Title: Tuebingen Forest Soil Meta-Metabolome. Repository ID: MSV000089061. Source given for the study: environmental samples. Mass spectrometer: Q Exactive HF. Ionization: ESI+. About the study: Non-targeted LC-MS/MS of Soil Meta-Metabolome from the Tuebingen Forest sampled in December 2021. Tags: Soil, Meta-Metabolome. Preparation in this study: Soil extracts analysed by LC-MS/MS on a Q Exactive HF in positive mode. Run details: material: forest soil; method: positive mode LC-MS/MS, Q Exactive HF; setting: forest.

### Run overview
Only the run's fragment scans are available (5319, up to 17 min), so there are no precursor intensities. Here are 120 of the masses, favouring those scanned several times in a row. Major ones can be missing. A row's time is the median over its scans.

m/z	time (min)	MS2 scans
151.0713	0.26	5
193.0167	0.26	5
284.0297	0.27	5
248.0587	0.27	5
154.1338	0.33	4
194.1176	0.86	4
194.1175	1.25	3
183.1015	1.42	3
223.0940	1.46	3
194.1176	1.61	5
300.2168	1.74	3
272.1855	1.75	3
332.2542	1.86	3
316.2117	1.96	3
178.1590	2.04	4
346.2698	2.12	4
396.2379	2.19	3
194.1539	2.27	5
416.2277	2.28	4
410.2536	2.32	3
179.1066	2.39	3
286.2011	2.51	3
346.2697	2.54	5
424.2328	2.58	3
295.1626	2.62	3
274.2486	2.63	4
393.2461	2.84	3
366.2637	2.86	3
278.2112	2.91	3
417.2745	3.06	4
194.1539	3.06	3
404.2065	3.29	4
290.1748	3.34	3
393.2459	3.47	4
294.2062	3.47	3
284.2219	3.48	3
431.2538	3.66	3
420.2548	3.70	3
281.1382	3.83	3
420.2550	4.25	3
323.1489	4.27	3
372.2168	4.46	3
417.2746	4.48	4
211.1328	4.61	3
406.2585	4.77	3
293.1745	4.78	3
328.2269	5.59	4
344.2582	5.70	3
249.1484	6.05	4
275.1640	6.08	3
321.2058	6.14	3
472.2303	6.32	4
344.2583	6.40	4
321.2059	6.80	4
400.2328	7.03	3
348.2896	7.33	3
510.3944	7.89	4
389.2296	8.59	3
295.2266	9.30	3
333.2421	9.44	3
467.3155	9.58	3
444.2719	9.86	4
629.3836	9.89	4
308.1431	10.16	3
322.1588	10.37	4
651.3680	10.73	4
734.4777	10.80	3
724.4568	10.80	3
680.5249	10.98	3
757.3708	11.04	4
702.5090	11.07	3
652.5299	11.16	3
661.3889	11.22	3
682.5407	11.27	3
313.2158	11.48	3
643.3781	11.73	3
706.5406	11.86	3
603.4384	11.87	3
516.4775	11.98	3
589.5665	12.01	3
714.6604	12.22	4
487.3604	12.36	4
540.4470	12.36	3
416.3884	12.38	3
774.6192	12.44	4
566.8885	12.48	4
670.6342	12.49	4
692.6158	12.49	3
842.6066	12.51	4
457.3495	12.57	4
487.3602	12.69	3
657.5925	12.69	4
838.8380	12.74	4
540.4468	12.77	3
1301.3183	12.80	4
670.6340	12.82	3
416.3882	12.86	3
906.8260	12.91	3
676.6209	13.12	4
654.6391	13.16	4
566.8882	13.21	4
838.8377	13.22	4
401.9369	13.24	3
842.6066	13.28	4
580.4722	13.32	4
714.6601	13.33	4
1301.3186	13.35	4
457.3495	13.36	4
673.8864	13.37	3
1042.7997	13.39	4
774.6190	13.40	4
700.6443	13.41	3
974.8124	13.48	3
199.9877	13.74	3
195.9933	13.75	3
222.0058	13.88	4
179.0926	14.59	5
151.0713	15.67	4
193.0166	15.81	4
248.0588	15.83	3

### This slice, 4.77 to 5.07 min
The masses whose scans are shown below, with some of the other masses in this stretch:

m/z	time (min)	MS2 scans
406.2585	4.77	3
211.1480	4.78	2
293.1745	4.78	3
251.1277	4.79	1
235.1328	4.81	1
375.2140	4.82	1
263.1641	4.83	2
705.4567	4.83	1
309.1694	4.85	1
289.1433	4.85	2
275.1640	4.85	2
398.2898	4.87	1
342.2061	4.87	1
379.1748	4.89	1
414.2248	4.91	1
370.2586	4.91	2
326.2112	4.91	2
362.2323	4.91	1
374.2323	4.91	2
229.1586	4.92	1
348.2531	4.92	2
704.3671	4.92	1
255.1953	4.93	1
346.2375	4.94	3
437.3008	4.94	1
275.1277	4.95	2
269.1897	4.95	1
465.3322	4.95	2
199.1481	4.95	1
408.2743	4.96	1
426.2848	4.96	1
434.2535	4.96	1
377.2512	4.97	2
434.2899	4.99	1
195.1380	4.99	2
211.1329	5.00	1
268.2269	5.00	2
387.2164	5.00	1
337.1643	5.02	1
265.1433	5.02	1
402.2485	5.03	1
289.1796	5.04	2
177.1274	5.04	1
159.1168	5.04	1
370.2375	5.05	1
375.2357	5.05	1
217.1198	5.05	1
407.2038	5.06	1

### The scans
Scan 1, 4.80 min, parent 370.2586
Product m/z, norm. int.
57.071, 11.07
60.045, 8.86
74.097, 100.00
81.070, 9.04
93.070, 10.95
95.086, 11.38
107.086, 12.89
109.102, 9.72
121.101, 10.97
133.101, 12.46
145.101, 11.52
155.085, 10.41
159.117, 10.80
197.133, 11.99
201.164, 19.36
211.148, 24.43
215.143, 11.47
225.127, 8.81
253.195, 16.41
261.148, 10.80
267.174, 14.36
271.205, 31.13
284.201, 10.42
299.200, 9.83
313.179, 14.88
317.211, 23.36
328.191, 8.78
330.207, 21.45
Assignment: Composition C20H36NO5+; not identified further.
Peaks: 57.071 C4H9+ | 81.070 C6H9+ | 93.070 C7H9+ | 95.086 C7H11+ | 107.086 C8H11+ | 109.102 C8H13+ | 155.085 C12H11+ | 197.133 C15H17+ | 201.164 C15H21+ | 253.195 C19H25+ | 267.174 C19H23O+ | 271.205 C19H27O+ | 284.201 C19H26NO+ | 299.200 C20H27O2+ | 317.211 C20H29O3+ (2 H2O + NH3 lost)

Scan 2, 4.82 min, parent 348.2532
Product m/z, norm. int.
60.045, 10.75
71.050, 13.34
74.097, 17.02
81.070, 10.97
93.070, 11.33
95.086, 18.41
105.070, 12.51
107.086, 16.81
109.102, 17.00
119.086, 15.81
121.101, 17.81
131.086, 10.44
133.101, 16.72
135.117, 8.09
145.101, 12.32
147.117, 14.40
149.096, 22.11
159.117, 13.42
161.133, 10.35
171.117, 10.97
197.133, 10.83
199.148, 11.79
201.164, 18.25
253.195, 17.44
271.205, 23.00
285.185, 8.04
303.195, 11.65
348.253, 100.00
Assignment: Composition C21H34NO3+; not identified further.
Peaks: 71.050 C4H7O+ | 81.070 C6H9+ | 93.070 C7H9+ | 95.086 C7H11+ | 105.070 C8H9+ | 107.086 C8H11+ | 109.102 C8H13+ | 119.086 C9H11+ | 161.133 C12H17+ (C9H17NO3 lost) | 171.117 C13H15+ (C8H19NO3 lost) | 199.148 C15H19+ (C6H15NO3 lost) | 201.164 C15H21+ (C6H13NO3 lost) | 253.195 C19H25+ | 285.185 C19H25O2+ | 348.253 C21H34NO3+ precursor

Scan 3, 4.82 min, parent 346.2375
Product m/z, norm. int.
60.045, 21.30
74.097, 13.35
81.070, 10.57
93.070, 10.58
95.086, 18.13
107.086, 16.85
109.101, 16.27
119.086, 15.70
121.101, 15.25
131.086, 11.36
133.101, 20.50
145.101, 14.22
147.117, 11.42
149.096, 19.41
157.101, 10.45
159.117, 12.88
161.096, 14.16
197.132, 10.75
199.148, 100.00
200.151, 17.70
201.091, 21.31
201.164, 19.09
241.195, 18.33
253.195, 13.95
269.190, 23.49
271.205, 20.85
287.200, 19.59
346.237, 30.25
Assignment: Composition C21H32NO3+; not identified further.
Peaks: 60.045 C2H6NO+ | 74.097 C4H12N+ | 81.070 C6H9+ | 93.070 C7H9+ | 95.086 C7H11+ | 107.086 C8H11+ | 109.101 C8H13+ | 119.086 C9H11+ | 157.101 C12H13+ (C9H19NO3 lost) | 161.096 C11H13O+ (C10H19NO2 lost) | 197.132 C15H17+ (C6H15NO3 lost) | 199.148 C15H19+ (C6H13NO3 lost) | 201.091 C13H13O2+ (C8H19NO lost) | 201.164 C15H21+ (C6H11NO3 lost) | 241.195 C18H25+ (C3H7NO3 lost) | 253.195 C19H25+ (C2H7NO3 lost) | 269.190 C19H25O+ (C2H7NO2 lost) | 346.237 C21H32NO3+ precursor

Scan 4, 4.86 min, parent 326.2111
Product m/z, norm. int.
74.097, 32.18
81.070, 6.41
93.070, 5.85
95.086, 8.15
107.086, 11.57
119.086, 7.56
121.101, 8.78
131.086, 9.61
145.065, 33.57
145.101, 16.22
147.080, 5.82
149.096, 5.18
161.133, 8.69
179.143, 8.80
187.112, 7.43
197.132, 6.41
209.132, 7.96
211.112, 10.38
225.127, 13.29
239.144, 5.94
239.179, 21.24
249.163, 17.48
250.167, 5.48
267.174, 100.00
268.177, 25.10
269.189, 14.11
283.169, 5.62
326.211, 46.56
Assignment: Composition C21H28NO2+; not identified further.
Peaks: 74.097 C4H12N+ | 81.070 C6H9+ | 93.070 C7H9+ | 95.086 C7H11+ | 107.086 C8H11+ | 119.086 C9H11+ | 145.065 C10H9O+ (C11H19NO lost) | 147.080 C10H11O+ (C11H17NO lost) | 161.133 C12H17+ (C9H11NO2 lost) | 179.143 C12H19O+ (C9H9NO lost) | 187.112 C13H15O+ (C8H13NO lost) | 197.132 C15H17+ (C6H11NO2 lost) | 209.132 C16H17+ (C5H11NO2 lost) | 211.112 C15H15O+ (C6H13NO lost) | 225.127 C16H17O+ (C5H11NO lost) | 239.144 C17H19O+ (C4H9NO lost) | 239.179 C18H23+ (C3H5NO2 lost) | 249.163 C19H21+ (C2H7NO2 lost) | 267.174 C19H23O+ (C2H5NO lost) | 283.169 C19H23O2+ (C2H5N lost) | 326.211 C21H28NO2+ precursor

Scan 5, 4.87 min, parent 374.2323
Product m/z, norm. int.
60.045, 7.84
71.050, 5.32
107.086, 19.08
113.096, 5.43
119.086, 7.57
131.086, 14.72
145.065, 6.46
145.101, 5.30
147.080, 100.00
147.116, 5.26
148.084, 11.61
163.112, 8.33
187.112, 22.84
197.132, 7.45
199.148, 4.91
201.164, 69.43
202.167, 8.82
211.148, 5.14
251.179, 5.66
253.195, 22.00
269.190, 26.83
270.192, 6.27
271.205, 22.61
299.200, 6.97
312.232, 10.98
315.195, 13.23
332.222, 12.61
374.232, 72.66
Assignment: Ion C22H32NO4+, likely [M+H]+ of C22H31NO4; structure open.
Peaks: 60.045 C2H6NO+ | 71.050 C4H7O+ | 107.086 C8H11+ | 113.096 C7H13O+ | 119.086 C9H11+ | 145.065 C10H9O+ | 147.080 C10H11O+ | 163.112 C11H15O+ | 187.112 C13H15O+ (C9H17NO3 lost) | 197.132 C15H17+ (C7H15NO4 lost) | 199.148 C15H19+ (C7H13NO4 lost) | 201.164 C15H21+ (C7H11NO4 lost) | 211.148 C16H19+ (C6H13NO4 lost) | 251.179 C19H23+ (C3H9NO4 lost) | 253.195 C19H25+ (C3H7NO4 lost) | 269.190 C19H25O+ (C3H7NO3 lost) | 312.232 C21H30NO+ (CH2O3 lost) | 332.222 C20H30NO3+ (C2H2O lost) | 374.232 C22H32NO4+ precursor

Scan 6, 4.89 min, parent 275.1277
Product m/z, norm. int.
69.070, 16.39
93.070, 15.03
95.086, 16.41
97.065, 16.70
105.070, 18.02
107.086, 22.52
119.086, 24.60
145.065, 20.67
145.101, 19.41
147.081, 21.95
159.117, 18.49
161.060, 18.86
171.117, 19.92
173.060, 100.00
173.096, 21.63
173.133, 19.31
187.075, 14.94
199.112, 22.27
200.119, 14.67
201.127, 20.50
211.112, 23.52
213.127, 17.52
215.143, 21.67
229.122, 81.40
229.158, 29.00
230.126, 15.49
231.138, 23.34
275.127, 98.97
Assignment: Composition C16H19O4+; not identified further.
Peaks: 69.070 C5H9+ | 93.070 C7H9+ (C9H10O4 lost) | 95.086 C7H11+ (C9H8O4 lost) | 97.065 C6H9O+ (C10H10O3 lost) | 105.070 C8H9+ (C8H10O4 lost) | 107.086 C8H11+ (C8H8O4 lost) | 119.086 C9H11+ (C7H8O4 lost) | 145.065 C10H9O+ (C6H10O3 lost) | 147.081 C10H11O+ (C6H8O3 lost) | 161.060 C10H9O2+ (C6H10O2 lost) | 171.117 C13H15+ (C3H4O4 lost) | 173.060 C11H9O2+ (C5H10O2 lost) | 173.096 C12H13O+ (C4H6O3 lost) | 187.075 C12H11O2+ (C4H8O2 lost) | 199.112 C14H15O+ (C2H4O3 lost) | 200.119 C14H16O+• | 201.127 C14H17O+ (C2H2O3 lost) | 211.112 C15H15O+ (CH2O2 + H2O lost) | 213.127 C15H17O+ (CH2O3 lost) | 229.122 C15H17O2+ (CH2O2 lost) | 231.138 C15H19O2+ (CO2 lost) | 275.127 C16H19O4+ precursor

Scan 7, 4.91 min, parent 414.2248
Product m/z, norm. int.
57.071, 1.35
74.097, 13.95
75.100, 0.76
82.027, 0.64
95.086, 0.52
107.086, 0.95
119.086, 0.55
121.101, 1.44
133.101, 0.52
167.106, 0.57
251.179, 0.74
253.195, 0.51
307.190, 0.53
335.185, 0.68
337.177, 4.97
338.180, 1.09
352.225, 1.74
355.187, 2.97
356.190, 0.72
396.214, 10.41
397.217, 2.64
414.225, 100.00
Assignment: Composition C22H33NNaO5+; not identified further. Another ion of the same compound would help confirm this.
Peaks: 57.071 C4H9+ | 74.097 C4H12N+ | 82.027 C2H5NNaO+ | 107.086 C8H11+ | 167.106 C10H15O2+ | 251.179 C19H23+ | 335.185 C19H27O5+ (C3H6NNa lost) | 352.225 C21H31NNaO2+ (CH2O3 lost) | 396.214 C22H31NNaO4+ (H2O lost) | 414.225 C22H33NNaO5+ precursor

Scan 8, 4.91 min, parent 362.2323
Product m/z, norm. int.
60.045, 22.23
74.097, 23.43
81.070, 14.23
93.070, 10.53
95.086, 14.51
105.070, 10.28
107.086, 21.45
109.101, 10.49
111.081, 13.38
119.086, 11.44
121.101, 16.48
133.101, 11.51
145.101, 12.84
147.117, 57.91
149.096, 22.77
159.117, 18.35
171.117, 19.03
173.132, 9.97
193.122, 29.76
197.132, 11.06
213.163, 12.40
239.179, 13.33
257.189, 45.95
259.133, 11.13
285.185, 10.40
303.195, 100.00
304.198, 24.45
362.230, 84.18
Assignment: Fragments with one fitting formula: 119.086 C9H11+, 111.081 C7H11O+, 109.101 C8H13+, 107.086 C8H11+, 105.070 C8H9+, 95.086 C7H11+, 93.070 C7H9+, 81.070 C6H9+, 74.097 C4H12N+.

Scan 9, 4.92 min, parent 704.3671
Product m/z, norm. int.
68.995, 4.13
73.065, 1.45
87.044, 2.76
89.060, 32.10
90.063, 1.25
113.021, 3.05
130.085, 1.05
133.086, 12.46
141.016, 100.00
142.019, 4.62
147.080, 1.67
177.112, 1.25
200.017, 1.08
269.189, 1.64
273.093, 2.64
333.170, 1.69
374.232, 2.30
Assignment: Fragments with one fitting formula: 89.060 C4H9O2+.

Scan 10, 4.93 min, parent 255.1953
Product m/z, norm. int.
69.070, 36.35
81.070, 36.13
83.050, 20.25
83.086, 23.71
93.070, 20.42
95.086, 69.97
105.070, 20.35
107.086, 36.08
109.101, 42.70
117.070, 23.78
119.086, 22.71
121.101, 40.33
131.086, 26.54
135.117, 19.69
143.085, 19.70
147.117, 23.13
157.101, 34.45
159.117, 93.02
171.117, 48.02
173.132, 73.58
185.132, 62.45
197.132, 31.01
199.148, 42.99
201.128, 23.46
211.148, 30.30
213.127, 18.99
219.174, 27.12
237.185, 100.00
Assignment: Composition C15H27O3+; not identified further.
Peaks: 69.070 C5H9+ (C10H18O3 lost) | 81.070 C6H9+ (C9H18O3 lost) | 83.050 C5H7O+ (C10H20O2 lost) | 83.086 C6H11+ (C9H16O3 lost) | 93.070 C7H9+ (C8H18O3 lost) | 95.086 C7H11+ (C8H16O3 lost) | 105.070 C8H9+ | 107.086 C8H11+ (C7H16O3 lost) | 109.101 C8H13+ (C7H14O3 lost) | 117.070 C9H9+ | 119.086 C9H11+ | 157.101 C12H13+ | 171.117 C13H15+ | 185.132 C14H17+ | 219.174 C15H23O+ (2 H2O lost) | 237.185 C15H25O2+ (H2O lost)

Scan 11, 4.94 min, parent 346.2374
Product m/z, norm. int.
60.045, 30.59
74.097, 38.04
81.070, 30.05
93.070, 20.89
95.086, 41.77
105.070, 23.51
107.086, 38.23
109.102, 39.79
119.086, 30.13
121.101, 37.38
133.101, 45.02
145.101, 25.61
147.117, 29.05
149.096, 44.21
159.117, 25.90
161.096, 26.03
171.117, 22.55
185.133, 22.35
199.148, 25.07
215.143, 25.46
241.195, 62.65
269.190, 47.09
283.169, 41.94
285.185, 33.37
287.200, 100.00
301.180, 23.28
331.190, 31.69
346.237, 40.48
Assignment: Composition C21H32NO3+; not identified further.
Peaks: 60.045 C2H6NO+ | 74.097 C4H12N+ | 81.070 C6H9+ | 93.070 C7H9+ | 95.086 C7H11+ | 105.070 C8H9+ | 107.086 C8H11+ | 109.102 C8H13+ | 119.086 C9H11+ | 161.096 C11H13O+ (C10H19NO2 lost) | 171.117 C13H15+ (C8H17NO3 lost) | 185.133 C14H17+ (C7H15NO3 lost) | 199.148 C15H19+ (C6H13NO3 lost) | 215.143 C15H19O+ (C6H13NO2 lost) | 241.195 C18H25+ (C3H7NO3 lost) | 269.190 C19H25O+ (C2H7NO2 lost) | 285.185 C19H25O2+ (C2H7NO lost) | 287.200 C19H27O2+ (C2H5NO lost) | 301.180 C19H25O3+ (C2H7N lost) | 346.237 C21H32NO3+ precursor

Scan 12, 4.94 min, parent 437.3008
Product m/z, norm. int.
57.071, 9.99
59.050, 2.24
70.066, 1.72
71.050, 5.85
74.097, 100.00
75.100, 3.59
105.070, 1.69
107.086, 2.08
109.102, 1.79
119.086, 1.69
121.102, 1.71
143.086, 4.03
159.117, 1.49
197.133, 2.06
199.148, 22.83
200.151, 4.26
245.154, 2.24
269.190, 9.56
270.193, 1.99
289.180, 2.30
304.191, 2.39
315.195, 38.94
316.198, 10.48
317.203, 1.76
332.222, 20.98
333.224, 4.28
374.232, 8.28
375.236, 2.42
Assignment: Tentative composition C24H41N2O5+. Another ion of the same compound would help confirm this.
Peaks: 57.071 C4H9+ | 71.050 C4H7O+ | 74.097 C4H12N+ | 143.086 C11H11+ | 199.148 C15H19+ | 332.222 C20H30NO3+ (C4H11NO2 lost) | 374.232 C22H32NO4+

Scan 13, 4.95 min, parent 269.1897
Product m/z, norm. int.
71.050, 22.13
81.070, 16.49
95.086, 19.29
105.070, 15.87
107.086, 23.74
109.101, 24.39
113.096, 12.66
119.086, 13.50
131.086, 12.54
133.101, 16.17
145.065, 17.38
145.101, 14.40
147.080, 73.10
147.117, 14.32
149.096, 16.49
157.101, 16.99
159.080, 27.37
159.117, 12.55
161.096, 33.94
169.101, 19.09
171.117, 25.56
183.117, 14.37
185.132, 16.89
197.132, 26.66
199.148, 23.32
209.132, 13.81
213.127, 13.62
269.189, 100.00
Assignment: Composition C19H25O+; not identified further. May be an in-source fragment.
Peaks: 71.050 C4H7O+ (C15H18 lost) | 81.070 C6H9+ (C13H16O lost) | 95.086 C7H11+ (C12H14O lost) | 105.070 C8H9+ (C11H16O lost) | 107.086 C8H11+ (C11H14O lost) | 109.101 C8H13+ (C11H12O lost) | 113.096 C7H13O+ (C12H12 lost) | 119.086 C9H11+ (C10H14O lost) | 145.065 C10H9O+ (C9H16 lost) | 147.080 C10H11O+ (C9H14 lost) | 157.101 C12H13+ (C7H12O lost) | 159.080 C11H11O+ (C8H14 lost) | 161.096 C11H13O+ (C8H12 lost) | 169.101 C13H13+ (C6H12O lost) | 171.117 C13H15+ (C6H10O lost) | 183.117 C14H15+ (C5H10O lost) | 185.132 C14H17+ (C5H8O lost) | 197.132 C15H17+ (C4H8O lost) | 199.148 C15H19+ (C4H6O lost) | 209.132 C16H17+ (C3H8O lost) | 213.127 C15H17O+ (C4H8 lost) | 269.189 C19H25O+ precursor

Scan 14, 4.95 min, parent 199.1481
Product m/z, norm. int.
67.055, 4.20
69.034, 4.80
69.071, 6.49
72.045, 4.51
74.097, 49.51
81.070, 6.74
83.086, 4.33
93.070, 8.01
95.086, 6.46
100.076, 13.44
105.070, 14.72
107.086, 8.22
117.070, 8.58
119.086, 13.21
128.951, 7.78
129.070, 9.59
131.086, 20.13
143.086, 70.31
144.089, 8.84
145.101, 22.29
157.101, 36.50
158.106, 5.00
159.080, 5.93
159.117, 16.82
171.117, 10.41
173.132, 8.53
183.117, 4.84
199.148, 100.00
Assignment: Composition C15H19+; not identified further.
Peaks: 67.055 C5H7+ (C10H12 lost) | 69.071 C5H9+ (C10H10 lost) | 81.070 C6H9+ (C9H10 lost) | 83.086 C6H11+ (C9H8 lost) | 93.070 C7H9+ (C8H10 lost) | 95.086 C7H11+ (C8H8 lost) | 105.070 C8H9+ (C7H10 lost) | 107.086 C8H11+ (C7H8 lost) | 117.070 C9H9+ (C6H10 lost) | 119.086 C9H11+ (C6H8 lost) | 129.070 C10H9+ (C5H10 lost) | 143.086 C11H11+ (C4H8 lost) | 157.101 C12H13+ (C3H6 lost) | 171.117 C13H15+ (C2H4 lost) | 183.117 C14H15+ (CH4 lost) | 199.148 C15H19+ precursor

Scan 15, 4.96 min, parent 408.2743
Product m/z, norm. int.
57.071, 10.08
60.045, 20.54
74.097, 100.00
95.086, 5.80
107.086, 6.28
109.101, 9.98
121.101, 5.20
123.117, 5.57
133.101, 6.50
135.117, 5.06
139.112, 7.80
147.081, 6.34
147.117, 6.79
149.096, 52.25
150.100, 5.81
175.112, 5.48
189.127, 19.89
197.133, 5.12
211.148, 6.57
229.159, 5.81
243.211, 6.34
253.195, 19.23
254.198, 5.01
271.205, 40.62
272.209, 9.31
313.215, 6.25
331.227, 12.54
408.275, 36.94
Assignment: Composition C23H38NO5+; not identified further.
Peaks: 57.071 C4H9+ | 95.086 C7H11+ | 107.086 C8H11+ | 109.101 C8H13+ | 139.112 C9H15O+ | 147.081 C10H11O+ | 175.112 C12H15O+ | 189.127 C13H17O+ | 197.133 C15H17+ | 211.148 C16H19+ | 229.159 C16H21O+ (C7H17NO4 lost) | 243.211 C18H27+ (C5H11NO5 lost) | 271.205 C19H27O+ (C4H11NO4 lost) | 331.227 C21H31O3+ (C2H7NO2 lost) | 408.275 C23H38NO5+ precursor

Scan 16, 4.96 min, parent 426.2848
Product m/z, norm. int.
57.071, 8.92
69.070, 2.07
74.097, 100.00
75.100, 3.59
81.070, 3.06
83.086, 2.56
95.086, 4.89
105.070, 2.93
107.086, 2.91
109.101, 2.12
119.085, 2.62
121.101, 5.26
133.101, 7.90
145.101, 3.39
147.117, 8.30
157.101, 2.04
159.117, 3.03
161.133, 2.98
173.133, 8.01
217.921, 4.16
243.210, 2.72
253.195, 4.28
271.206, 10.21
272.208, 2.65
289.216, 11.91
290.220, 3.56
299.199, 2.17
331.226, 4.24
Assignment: Composition C23H40NO6+; not identified further.
Peaks: 57.071 C4H9+ | 95.086 C7H11+ | 289.216 C19H29O2+ (C4H11NO4 lost)

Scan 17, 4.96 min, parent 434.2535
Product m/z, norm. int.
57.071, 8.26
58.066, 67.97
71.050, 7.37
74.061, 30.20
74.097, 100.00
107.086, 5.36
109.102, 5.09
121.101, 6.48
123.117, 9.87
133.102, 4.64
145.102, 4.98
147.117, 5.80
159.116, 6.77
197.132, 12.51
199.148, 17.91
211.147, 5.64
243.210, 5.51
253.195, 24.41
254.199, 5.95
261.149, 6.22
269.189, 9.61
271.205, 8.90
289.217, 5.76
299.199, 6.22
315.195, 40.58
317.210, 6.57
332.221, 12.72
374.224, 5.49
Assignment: Tentative composition C24H36NO6+.
Peaks: 57.071 C4H9+ | 71.050 C4H7O+ | 107.086 C8H11+ | 109.102 C8H13+ | 197.132 C15H17+ | 199.148 C15H19+ | 253.195 C19H25+ (C5H11NO6 lost) | 261.149 C16H21O3+ (C8H15NO3 lost) | 271.205 C19H27O+ (C5H9NO5 lost) | 289.217 C19H29O2+ (C5H7NO4 lost) | 315.195 C20H27O3+ (C4H9NO3 lost)

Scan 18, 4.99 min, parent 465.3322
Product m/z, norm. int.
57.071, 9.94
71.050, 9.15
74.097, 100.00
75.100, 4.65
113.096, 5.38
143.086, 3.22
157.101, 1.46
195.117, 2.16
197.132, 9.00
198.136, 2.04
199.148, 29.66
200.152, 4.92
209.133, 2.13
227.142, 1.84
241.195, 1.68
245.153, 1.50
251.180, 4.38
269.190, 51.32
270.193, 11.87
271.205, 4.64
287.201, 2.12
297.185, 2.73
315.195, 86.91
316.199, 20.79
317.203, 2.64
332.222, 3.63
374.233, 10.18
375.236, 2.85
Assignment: Fragments with one fitting formula: 113.096 C7H13O+. Candidate ion formulas, none certain: C26H45N2O5+ 0.16.

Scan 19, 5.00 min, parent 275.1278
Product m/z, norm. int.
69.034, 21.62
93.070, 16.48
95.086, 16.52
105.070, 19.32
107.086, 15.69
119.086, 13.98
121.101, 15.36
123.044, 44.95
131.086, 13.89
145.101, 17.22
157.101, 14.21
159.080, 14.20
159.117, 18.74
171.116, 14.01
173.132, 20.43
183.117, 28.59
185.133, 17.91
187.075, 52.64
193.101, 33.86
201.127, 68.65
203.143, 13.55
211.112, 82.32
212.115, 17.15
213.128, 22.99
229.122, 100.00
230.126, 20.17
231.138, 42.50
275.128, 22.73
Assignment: Composition C16H19O4+; not identified further.
Peaks: 69.034 C4H5O+ | 93.070 C7H9+ (C9H10O4 lost) | 95.086 C7H11+ (C9H8O4 lost) | 105.070 C8H9+ (C8H10O4 lost) | 107.086 C8H11+ (C8H8O4 lost) | 119.086 C9H11+ (C7H8O4 lost) | 123.044 C7H7O2+ (C9H12O2 lost) | 157.101 C12H13+ (C4H6O4 lost) | 159.080 C11H11O+ (C5H8O3 lost) | 171.116 C13H15+ (C3H4O4 lost) | 183.117 C14H15+ (C2H4O4 lost) | 185.133 C14H17+ (C2H2O4 lost) | 187.075 C12H11O2+ (C4H8O2 lost) | 193.101 C15H13+ | 201.127 C14H17O+ (C2H2O3 lost) | 203.143 C14H19O+ (C2O3 lost) | 211.112 C15H15O+ (CH2O2 + H2O lost) | 213.128 C15H17O+ (CH2O3 lost) | 229.122 C15H17O2+ (CH2O2 lost) | 231.138 C15H19O2+ (CO2 lost) | 275.128 C16H19O4+ precursor

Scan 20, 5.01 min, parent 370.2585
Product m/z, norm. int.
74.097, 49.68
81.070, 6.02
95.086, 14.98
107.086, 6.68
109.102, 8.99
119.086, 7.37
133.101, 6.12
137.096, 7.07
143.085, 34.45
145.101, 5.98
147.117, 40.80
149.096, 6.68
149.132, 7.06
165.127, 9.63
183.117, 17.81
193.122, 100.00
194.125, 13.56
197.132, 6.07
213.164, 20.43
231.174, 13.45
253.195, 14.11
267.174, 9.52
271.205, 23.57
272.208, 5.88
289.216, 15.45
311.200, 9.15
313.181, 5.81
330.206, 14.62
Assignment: Composition C20H36NO5+; not identified further.
Peaks: 81.070 C6H9+ | 95.086 C7H11+ | 107.086 C8H11+ | 109.102 C8H13+ | 119.086 C9H11+ | 137.096 C9H13O+ | 143.085 C11H11+ | 149.132 C11H17+ | 165.127 C11H17O+ | 183.117 C14H15+ | 193.122 C12H17O2+ (C8H19NO3 lost) | 197.132 C15H17+ | 253.195 C19H25+ | 267.174 C19H23O+ | 271.205 C19H27O+ | 289.216 C19H29O2+

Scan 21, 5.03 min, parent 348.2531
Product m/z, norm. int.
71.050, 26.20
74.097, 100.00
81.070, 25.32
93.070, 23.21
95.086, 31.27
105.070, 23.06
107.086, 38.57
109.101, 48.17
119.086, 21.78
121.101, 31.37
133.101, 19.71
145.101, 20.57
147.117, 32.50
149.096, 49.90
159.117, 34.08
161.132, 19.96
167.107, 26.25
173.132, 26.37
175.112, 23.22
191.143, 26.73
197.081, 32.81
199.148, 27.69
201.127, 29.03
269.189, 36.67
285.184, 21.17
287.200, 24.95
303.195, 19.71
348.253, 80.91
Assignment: Composition C21H34NO3+; not identified further.
Peaks: 71.050 C4H7O+ | 81.070 C6H9+ | 93.070 C7H9+ | 95.086 C7H11+ | 105.070 C8H9+ | 107.086 C8H11+ | 109.101 C8H13+ | 119.086 C9H11+ | 161.132 C12H17+ (C9H17NO3 lost) | 167.107 C10H15O2+ (C11H19NO lost) | 175.112 C12H15O+ (C9H19NO2 lost) | 191.143 C13H19O+ (C8H15NO2 lost) | 199.148 C15H19+ (C6H15NO3 lost) | 201.127 C14H17O+ (C7H17NO2 lost) | 287.200 C19H27O2+ (C2H7NO lost) | 303.195 C19H27O3+ (C2H7N lost) | 348.253 C21H34NO3+ precursor

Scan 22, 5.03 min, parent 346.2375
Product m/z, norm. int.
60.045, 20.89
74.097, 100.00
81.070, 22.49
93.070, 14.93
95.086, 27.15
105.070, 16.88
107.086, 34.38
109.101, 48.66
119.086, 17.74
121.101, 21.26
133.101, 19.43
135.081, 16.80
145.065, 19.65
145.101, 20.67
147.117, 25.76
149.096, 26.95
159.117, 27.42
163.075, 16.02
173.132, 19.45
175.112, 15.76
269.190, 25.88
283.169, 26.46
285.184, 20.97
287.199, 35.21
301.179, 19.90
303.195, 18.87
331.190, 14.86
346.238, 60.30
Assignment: Composition C21H32NO3+; not identified further.
Peaks: 81.070 C6H9+ | 93.070 C7H9+ | 95.086 C7H11+ | 105.070 C8H9+ | 107.086 C8H11+ | 109.101 C8H13+ | 119.086 C9H11+ | 135.081 C9H11O+ | 145.065 C10H9O+ | 163.075 C10H11O2+ (C11H21NO lost) | 175.112 C12H15O+ (C9H17NO2 lost) | 269.190 C19H25O+ (C2H7NO2 lost) | 283.169 C19H23O2+ | 346.238 C21H32NO3+ precursor

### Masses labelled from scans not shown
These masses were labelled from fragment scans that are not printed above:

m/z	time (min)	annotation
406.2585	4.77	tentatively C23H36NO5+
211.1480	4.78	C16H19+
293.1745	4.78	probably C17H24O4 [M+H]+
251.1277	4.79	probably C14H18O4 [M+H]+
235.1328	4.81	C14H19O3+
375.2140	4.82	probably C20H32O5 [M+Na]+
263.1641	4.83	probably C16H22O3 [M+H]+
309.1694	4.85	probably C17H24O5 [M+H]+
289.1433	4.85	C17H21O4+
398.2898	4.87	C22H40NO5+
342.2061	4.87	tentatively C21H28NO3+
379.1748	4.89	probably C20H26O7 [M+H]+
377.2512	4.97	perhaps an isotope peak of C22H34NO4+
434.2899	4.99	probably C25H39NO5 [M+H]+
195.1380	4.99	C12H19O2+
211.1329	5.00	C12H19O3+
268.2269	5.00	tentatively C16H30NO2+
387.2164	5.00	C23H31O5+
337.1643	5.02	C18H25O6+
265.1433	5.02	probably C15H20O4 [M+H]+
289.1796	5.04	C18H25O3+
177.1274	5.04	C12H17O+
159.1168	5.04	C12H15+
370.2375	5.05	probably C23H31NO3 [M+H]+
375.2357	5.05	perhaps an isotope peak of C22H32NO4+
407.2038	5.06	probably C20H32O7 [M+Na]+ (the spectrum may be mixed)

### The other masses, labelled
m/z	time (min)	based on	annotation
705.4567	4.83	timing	probably [2M+H]+ of the molecule that gives 375.2140 (C20H32O5)
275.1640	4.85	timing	probably [M+H-H2O]+ of the molecule that gives 293.1745 (C17H24O4)
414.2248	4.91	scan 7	probably C22H33NNaO5+
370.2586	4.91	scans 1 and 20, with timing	probably [M+NH4]+ of the molecule that gives 375.2140 (C20H32O5)
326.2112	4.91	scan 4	C21H28NO2+
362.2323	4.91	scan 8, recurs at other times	unlabelled (perhaps background, or a peak's tail)
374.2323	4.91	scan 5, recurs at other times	probably C22H31NO4 [M+H]+ (perhaps background, or a peak's tail)
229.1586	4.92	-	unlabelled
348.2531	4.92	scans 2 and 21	C21H34NO3+
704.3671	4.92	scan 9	unlabelled
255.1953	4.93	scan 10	C15H27O3+
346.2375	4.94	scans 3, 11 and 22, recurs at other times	C21H32NO3+ (perhaps background, or a peak's tail)
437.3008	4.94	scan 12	tentatively C24H41N2O5+
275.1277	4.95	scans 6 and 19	C16H19O4+
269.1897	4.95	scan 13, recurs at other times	C19H25O+ (perhaps background, or a peak's tail)
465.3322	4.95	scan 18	unlabelled
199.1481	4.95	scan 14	C15H19+
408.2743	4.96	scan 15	C23H38NO5+
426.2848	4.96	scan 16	C23H40NO6+
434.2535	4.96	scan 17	tentatively C24H36NO6+
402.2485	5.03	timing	probably [M+NH4]+ of the molecule that gives 407.2038 (C20H32O7)
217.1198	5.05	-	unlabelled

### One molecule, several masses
- At 4.78 min, 2 masses probably come from one molecule, C17H24O4: 293.1745 [M+H]+ and 275.1640 [M+H-H2O]+.
- At 4.82 min, 3 masses probably come from one molecule, C20H32O5: 375.2140 [M+Na]+, 370.2586 [M+NH4]+ and 705.4567 [2M+H]+.
- At 5.06 min, 2 masses probably come from one molecule, C20H32O7: 407.2038 [M+Na]+ and 402.2485 [M+NH4]+.